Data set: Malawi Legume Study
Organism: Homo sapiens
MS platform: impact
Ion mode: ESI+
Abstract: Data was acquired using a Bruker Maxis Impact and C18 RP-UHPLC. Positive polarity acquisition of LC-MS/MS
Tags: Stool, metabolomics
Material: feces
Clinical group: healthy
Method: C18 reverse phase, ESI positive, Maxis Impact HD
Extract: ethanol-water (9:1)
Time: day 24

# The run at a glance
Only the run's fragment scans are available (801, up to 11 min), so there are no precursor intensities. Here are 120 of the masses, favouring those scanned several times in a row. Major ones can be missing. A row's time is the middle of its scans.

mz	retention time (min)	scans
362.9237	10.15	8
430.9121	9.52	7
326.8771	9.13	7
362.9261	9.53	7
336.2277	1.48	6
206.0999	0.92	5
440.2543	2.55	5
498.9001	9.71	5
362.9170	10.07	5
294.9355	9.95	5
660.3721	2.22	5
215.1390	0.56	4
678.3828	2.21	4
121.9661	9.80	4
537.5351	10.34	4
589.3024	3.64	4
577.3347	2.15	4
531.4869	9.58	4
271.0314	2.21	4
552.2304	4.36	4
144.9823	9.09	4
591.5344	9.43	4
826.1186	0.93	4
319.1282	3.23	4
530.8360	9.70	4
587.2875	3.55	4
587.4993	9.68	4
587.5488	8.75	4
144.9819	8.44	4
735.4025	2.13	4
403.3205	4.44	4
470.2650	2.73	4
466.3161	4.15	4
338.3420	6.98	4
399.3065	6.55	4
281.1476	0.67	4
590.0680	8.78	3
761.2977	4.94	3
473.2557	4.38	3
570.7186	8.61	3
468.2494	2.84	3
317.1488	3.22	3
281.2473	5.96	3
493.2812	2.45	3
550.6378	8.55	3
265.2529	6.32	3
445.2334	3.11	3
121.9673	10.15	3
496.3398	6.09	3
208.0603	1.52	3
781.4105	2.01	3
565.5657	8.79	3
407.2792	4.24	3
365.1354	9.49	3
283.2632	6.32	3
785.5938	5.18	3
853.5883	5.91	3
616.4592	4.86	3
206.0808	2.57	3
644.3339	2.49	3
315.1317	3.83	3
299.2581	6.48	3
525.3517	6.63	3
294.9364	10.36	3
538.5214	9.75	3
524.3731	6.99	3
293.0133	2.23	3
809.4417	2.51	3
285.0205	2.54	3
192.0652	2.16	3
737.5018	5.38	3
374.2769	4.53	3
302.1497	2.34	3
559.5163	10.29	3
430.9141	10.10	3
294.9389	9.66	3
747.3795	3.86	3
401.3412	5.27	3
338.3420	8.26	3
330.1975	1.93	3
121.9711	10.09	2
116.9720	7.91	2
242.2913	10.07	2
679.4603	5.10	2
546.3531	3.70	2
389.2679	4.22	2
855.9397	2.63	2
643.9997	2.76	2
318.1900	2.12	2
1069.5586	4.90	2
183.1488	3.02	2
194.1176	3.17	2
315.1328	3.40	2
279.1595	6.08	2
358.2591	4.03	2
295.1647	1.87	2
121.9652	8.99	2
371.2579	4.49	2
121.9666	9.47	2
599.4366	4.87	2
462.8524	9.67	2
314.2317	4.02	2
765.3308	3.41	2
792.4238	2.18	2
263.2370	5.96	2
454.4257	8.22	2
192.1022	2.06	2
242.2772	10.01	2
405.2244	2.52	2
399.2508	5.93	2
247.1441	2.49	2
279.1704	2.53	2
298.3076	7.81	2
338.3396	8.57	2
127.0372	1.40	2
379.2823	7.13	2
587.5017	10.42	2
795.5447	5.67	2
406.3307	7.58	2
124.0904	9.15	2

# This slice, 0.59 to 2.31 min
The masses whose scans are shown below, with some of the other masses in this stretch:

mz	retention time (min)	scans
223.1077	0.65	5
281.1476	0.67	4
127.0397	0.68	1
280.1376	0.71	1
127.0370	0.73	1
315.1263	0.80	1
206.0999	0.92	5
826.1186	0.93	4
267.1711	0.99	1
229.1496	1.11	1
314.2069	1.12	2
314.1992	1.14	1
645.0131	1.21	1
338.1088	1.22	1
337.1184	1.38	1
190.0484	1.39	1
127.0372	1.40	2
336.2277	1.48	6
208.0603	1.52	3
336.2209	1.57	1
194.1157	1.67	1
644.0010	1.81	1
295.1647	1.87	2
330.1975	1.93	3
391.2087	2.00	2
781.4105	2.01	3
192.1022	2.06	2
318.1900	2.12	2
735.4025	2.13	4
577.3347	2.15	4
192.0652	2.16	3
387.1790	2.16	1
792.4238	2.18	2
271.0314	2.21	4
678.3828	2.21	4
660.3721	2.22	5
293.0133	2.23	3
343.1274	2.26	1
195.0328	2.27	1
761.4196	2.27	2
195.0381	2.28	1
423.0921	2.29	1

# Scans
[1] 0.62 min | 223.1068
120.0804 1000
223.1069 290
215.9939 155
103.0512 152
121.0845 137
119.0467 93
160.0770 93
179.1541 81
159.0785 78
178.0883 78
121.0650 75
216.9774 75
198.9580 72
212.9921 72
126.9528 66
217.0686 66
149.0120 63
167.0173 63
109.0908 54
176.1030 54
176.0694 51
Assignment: Ion formula probably C11H15N2O3+. Confidence 0.61.
Peak assignments:
- 223.1069 C11H15N2O3+ precursor
- 176.0694 C10H10NO2+ (loss of CH5NO)
- 160.0770 C10H10NO+ (loss of CH5NO2)
- 121.0650 C8H9O+
- 120.0804 C8H10N+
- 103.0512 C3H7N2O2+

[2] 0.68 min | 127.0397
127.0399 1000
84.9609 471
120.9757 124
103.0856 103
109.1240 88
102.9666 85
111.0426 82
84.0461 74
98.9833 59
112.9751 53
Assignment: Ion formula probably C6H7O3+. A better scan would help confirm this.

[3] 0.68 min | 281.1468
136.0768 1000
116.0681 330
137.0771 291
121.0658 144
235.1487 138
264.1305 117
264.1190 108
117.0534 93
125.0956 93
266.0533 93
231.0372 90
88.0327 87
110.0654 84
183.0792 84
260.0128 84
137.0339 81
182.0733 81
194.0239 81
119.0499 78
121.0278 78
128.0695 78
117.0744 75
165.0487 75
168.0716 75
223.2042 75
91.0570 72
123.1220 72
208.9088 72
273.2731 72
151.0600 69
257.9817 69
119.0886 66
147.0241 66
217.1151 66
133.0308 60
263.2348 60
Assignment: Losses from the precursor: NH3 to 264.1190. Low-mass fragments fit 117.0534 C5H9O3+.

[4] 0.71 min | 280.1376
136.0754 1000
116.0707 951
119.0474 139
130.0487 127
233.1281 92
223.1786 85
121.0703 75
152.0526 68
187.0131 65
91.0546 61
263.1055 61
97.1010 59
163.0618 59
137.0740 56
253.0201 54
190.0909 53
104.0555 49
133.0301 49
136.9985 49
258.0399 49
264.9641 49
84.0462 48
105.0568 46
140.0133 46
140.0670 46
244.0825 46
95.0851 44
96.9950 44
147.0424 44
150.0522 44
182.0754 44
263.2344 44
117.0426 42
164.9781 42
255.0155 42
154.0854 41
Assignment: Low-mass fragments fit 116.0707 C5H10NO2+, 97.1010 C7H13+, 91.0546 C7H7+. Tentative formulas, best first: C15H22NO2S+ 0.22; C11H22NO7+ 0.14.

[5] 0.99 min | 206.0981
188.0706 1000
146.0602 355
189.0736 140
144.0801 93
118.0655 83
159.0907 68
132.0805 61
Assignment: Ion formula probably C15H12N+. May be an in-source fragment. Much of the strong signal is not assigned to this ion.

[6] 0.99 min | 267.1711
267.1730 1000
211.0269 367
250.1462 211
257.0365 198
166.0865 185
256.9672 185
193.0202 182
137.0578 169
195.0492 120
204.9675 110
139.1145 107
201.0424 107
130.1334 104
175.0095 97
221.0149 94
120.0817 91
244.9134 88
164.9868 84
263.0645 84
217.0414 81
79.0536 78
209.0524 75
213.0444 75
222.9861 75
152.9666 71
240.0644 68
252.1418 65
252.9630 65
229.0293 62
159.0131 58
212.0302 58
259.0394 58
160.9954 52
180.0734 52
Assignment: Low-mass fragments fit 130.1334 C6H16N3+, 120.0817 C8H10N+.

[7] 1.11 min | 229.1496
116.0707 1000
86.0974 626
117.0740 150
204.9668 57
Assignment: Low-mass fragments fit 86.0974 C5H12N+.

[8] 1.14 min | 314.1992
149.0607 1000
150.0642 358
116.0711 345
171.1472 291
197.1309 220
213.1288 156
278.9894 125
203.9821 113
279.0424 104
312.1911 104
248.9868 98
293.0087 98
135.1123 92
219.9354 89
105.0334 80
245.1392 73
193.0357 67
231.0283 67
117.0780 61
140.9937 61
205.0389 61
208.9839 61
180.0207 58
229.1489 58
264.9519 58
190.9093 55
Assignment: No confident match or formula.

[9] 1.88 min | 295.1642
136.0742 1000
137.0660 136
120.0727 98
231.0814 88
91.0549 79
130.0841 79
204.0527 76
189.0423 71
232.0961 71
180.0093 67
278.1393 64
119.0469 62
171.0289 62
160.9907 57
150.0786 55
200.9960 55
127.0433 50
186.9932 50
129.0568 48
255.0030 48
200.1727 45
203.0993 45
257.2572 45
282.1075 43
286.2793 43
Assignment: C15H23N2O4+; most likely C15H22N2O4 as [M+H]+. No structure assigned. Confidence 0.90.
Peak assignments:
- 278.1393 C15H20NO4+ (loss of NH3)
- 232.0961 C13H14NO3+
- 91.0549 C7H7+

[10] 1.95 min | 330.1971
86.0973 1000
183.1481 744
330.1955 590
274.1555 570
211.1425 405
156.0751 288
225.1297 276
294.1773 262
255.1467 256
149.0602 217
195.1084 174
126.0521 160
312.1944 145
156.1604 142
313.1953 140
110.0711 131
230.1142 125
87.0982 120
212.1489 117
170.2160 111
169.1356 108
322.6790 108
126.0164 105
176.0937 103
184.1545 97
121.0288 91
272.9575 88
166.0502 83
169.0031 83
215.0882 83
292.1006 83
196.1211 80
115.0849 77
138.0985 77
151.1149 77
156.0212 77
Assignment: Losses from the precursor: 2 H2O to 294.1773. Low-mass fragments fit 86.0973 C5H12N+.

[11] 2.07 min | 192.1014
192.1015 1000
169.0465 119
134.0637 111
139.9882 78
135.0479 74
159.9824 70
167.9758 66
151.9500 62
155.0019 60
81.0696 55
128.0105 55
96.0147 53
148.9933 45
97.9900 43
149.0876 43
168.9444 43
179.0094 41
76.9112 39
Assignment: The ion is C11H14NO2+. A better scan would help confirm this.

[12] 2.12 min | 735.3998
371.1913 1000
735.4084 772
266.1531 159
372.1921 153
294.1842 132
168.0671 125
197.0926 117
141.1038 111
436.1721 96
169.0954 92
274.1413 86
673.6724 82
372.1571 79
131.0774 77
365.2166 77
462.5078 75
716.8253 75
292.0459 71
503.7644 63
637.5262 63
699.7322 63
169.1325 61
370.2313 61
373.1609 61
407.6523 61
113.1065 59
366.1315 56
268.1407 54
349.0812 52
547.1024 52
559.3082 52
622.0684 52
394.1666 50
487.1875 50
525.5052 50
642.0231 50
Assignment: Low-mass fragments fit 113.1065 C6H13N2+. Tentative formulas, best first: C33H55N10O7S+ 0.10.

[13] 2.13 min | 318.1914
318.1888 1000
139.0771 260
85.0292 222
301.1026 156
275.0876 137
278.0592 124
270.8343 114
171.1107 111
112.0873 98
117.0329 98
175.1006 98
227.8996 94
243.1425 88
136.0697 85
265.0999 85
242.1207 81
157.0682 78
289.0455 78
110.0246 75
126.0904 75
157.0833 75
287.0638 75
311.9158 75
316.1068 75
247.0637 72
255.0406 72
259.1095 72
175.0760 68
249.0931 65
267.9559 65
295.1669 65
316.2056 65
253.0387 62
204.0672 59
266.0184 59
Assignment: The ion is C15H28NO6+. A better scan would help confirm this.

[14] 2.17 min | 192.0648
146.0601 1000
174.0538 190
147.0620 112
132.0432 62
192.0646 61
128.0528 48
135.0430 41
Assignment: [M+H]+ of C10H9NO3, probably (2-oxo-2,3-dihydro-1H-indol-3-yl)acetic acid, O=C(O)CC1C(O)=Nc2ccccc21. Confidence 0.78. Class: Indoles and derivatives.
Peak assignments:
- 192.0646 C10H10NO3+ precursor
- 174.0538 C10H8NO2+ (loss of H2O)
- 146.0601 C9H8NO+ (loss of CH2O2)
- 135.0430 C8H7O2+ (loss of C2H3NO)
- 132.0432 C8H6NO+ (piece *C1C(O)=Nc2ccccc21)
Ranked candidates for C10H9NO3 [M+H]+:
- 78% (2-oxo-2,3-dihydro-1H-indol-3-yl)acetic acid, O=C(O)CC1C(O)=Nc2ccccc21
- 3% 4-hydroxy-1,2-dihydroquinoline-2-carboxylic acid, O=C(O)C1C=C(O)c2ccccc2N1
- 19% other

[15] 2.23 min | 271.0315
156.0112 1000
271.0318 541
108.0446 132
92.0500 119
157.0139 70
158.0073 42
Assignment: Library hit: sulfamethizole; C9H10N4O2S2; [M+H]+; Cc1nnc(NS(=O)(=O)c2ccc(N)cc2)s1. Isomers are not excluded. (Benzenoids > Benzene and substituted derivatives).
Peak assignments:
- 271.0318 C9H11N4O2S2+ precursor
- 156.0112 C6H6NO2S+ (piece *S(=O)(=O)c1ccc(N)cc1)
- 108.0446 C6H6NO+
- 92.0500 C6H6N+ (piece *c1ccc(N)cc1)

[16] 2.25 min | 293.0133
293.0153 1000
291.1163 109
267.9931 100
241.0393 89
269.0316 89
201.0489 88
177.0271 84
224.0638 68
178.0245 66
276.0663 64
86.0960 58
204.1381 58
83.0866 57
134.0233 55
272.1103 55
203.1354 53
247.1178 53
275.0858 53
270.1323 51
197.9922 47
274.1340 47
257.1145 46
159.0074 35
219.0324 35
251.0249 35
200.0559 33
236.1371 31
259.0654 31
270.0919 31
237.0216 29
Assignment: Appears at about the same time as scan 15, and together they fit one molecule, C9H10N4O2S2, as [M+H]+ there and [M+Na]+ here. That would make the ion C9H10N4NaO2S2+.

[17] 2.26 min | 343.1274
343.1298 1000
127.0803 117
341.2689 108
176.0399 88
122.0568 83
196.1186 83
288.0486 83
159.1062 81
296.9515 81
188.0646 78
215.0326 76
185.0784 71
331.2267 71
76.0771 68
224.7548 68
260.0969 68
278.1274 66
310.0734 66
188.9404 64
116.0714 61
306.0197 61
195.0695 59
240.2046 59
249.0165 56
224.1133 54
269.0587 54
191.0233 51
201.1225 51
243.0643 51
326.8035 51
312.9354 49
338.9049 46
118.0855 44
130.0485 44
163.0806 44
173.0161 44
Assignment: Ion formula probably C18H19N2O5+. A better scan would help confirm this.

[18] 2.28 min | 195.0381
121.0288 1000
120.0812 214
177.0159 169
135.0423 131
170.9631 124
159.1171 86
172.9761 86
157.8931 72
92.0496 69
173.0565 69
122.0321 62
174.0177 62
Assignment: Unassigned.

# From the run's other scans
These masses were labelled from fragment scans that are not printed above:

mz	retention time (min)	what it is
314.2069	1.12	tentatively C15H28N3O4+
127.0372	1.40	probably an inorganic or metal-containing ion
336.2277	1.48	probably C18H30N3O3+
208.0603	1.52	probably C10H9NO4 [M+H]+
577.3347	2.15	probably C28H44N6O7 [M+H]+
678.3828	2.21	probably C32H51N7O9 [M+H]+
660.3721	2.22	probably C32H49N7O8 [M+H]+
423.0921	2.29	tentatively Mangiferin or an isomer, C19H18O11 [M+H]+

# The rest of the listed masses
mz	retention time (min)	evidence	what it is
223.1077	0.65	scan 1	tentatively C11H15N2O3+
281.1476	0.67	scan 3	unknown
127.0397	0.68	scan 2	tentatively C6H7O3+
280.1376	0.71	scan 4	unknown
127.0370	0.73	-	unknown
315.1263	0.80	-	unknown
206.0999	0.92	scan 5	tentatively C15H12N+ (the spectrum may be mixed)
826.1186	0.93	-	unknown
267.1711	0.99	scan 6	unknown
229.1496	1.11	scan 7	unknown
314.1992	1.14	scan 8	unknown
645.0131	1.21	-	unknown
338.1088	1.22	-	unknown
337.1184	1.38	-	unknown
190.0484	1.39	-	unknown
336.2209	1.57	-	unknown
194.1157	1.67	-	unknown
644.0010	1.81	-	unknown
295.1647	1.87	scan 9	probably C15H22N2O4 [M+H]+
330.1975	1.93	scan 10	unknown
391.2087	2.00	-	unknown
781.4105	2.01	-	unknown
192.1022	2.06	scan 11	probably C11H14NO2+
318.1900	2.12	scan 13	probably C15H28NO6+
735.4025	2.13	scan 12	unknown
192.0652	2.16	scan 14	likely (2-oxo-2,3-dihydro-1H-indol-3-yl)acetic acid, C10H9NO3 [M+H]+
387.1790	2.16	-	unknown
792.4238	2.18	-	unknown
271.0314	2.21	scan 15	putatively sulfamethizole, C9H10N4O2S2 [M+H]+, often an added standard
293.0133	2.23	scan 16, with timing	probably [M+Na]+ of the molecule that gives 271.0314 (putatively sulfamethizole), often an added standard
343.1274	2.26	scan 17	tentatively C18H19N2O5+
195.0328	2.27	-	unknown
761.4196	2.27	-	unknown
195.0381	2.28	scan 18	unknown

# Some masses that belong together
- At 2.21 min, 2 masses probably come from one molecule, putatively sulfamethizole (C9H10N4O2S2), often an added standard: 271.0314 [M+H]+ and 293.0133 [M+Na]+.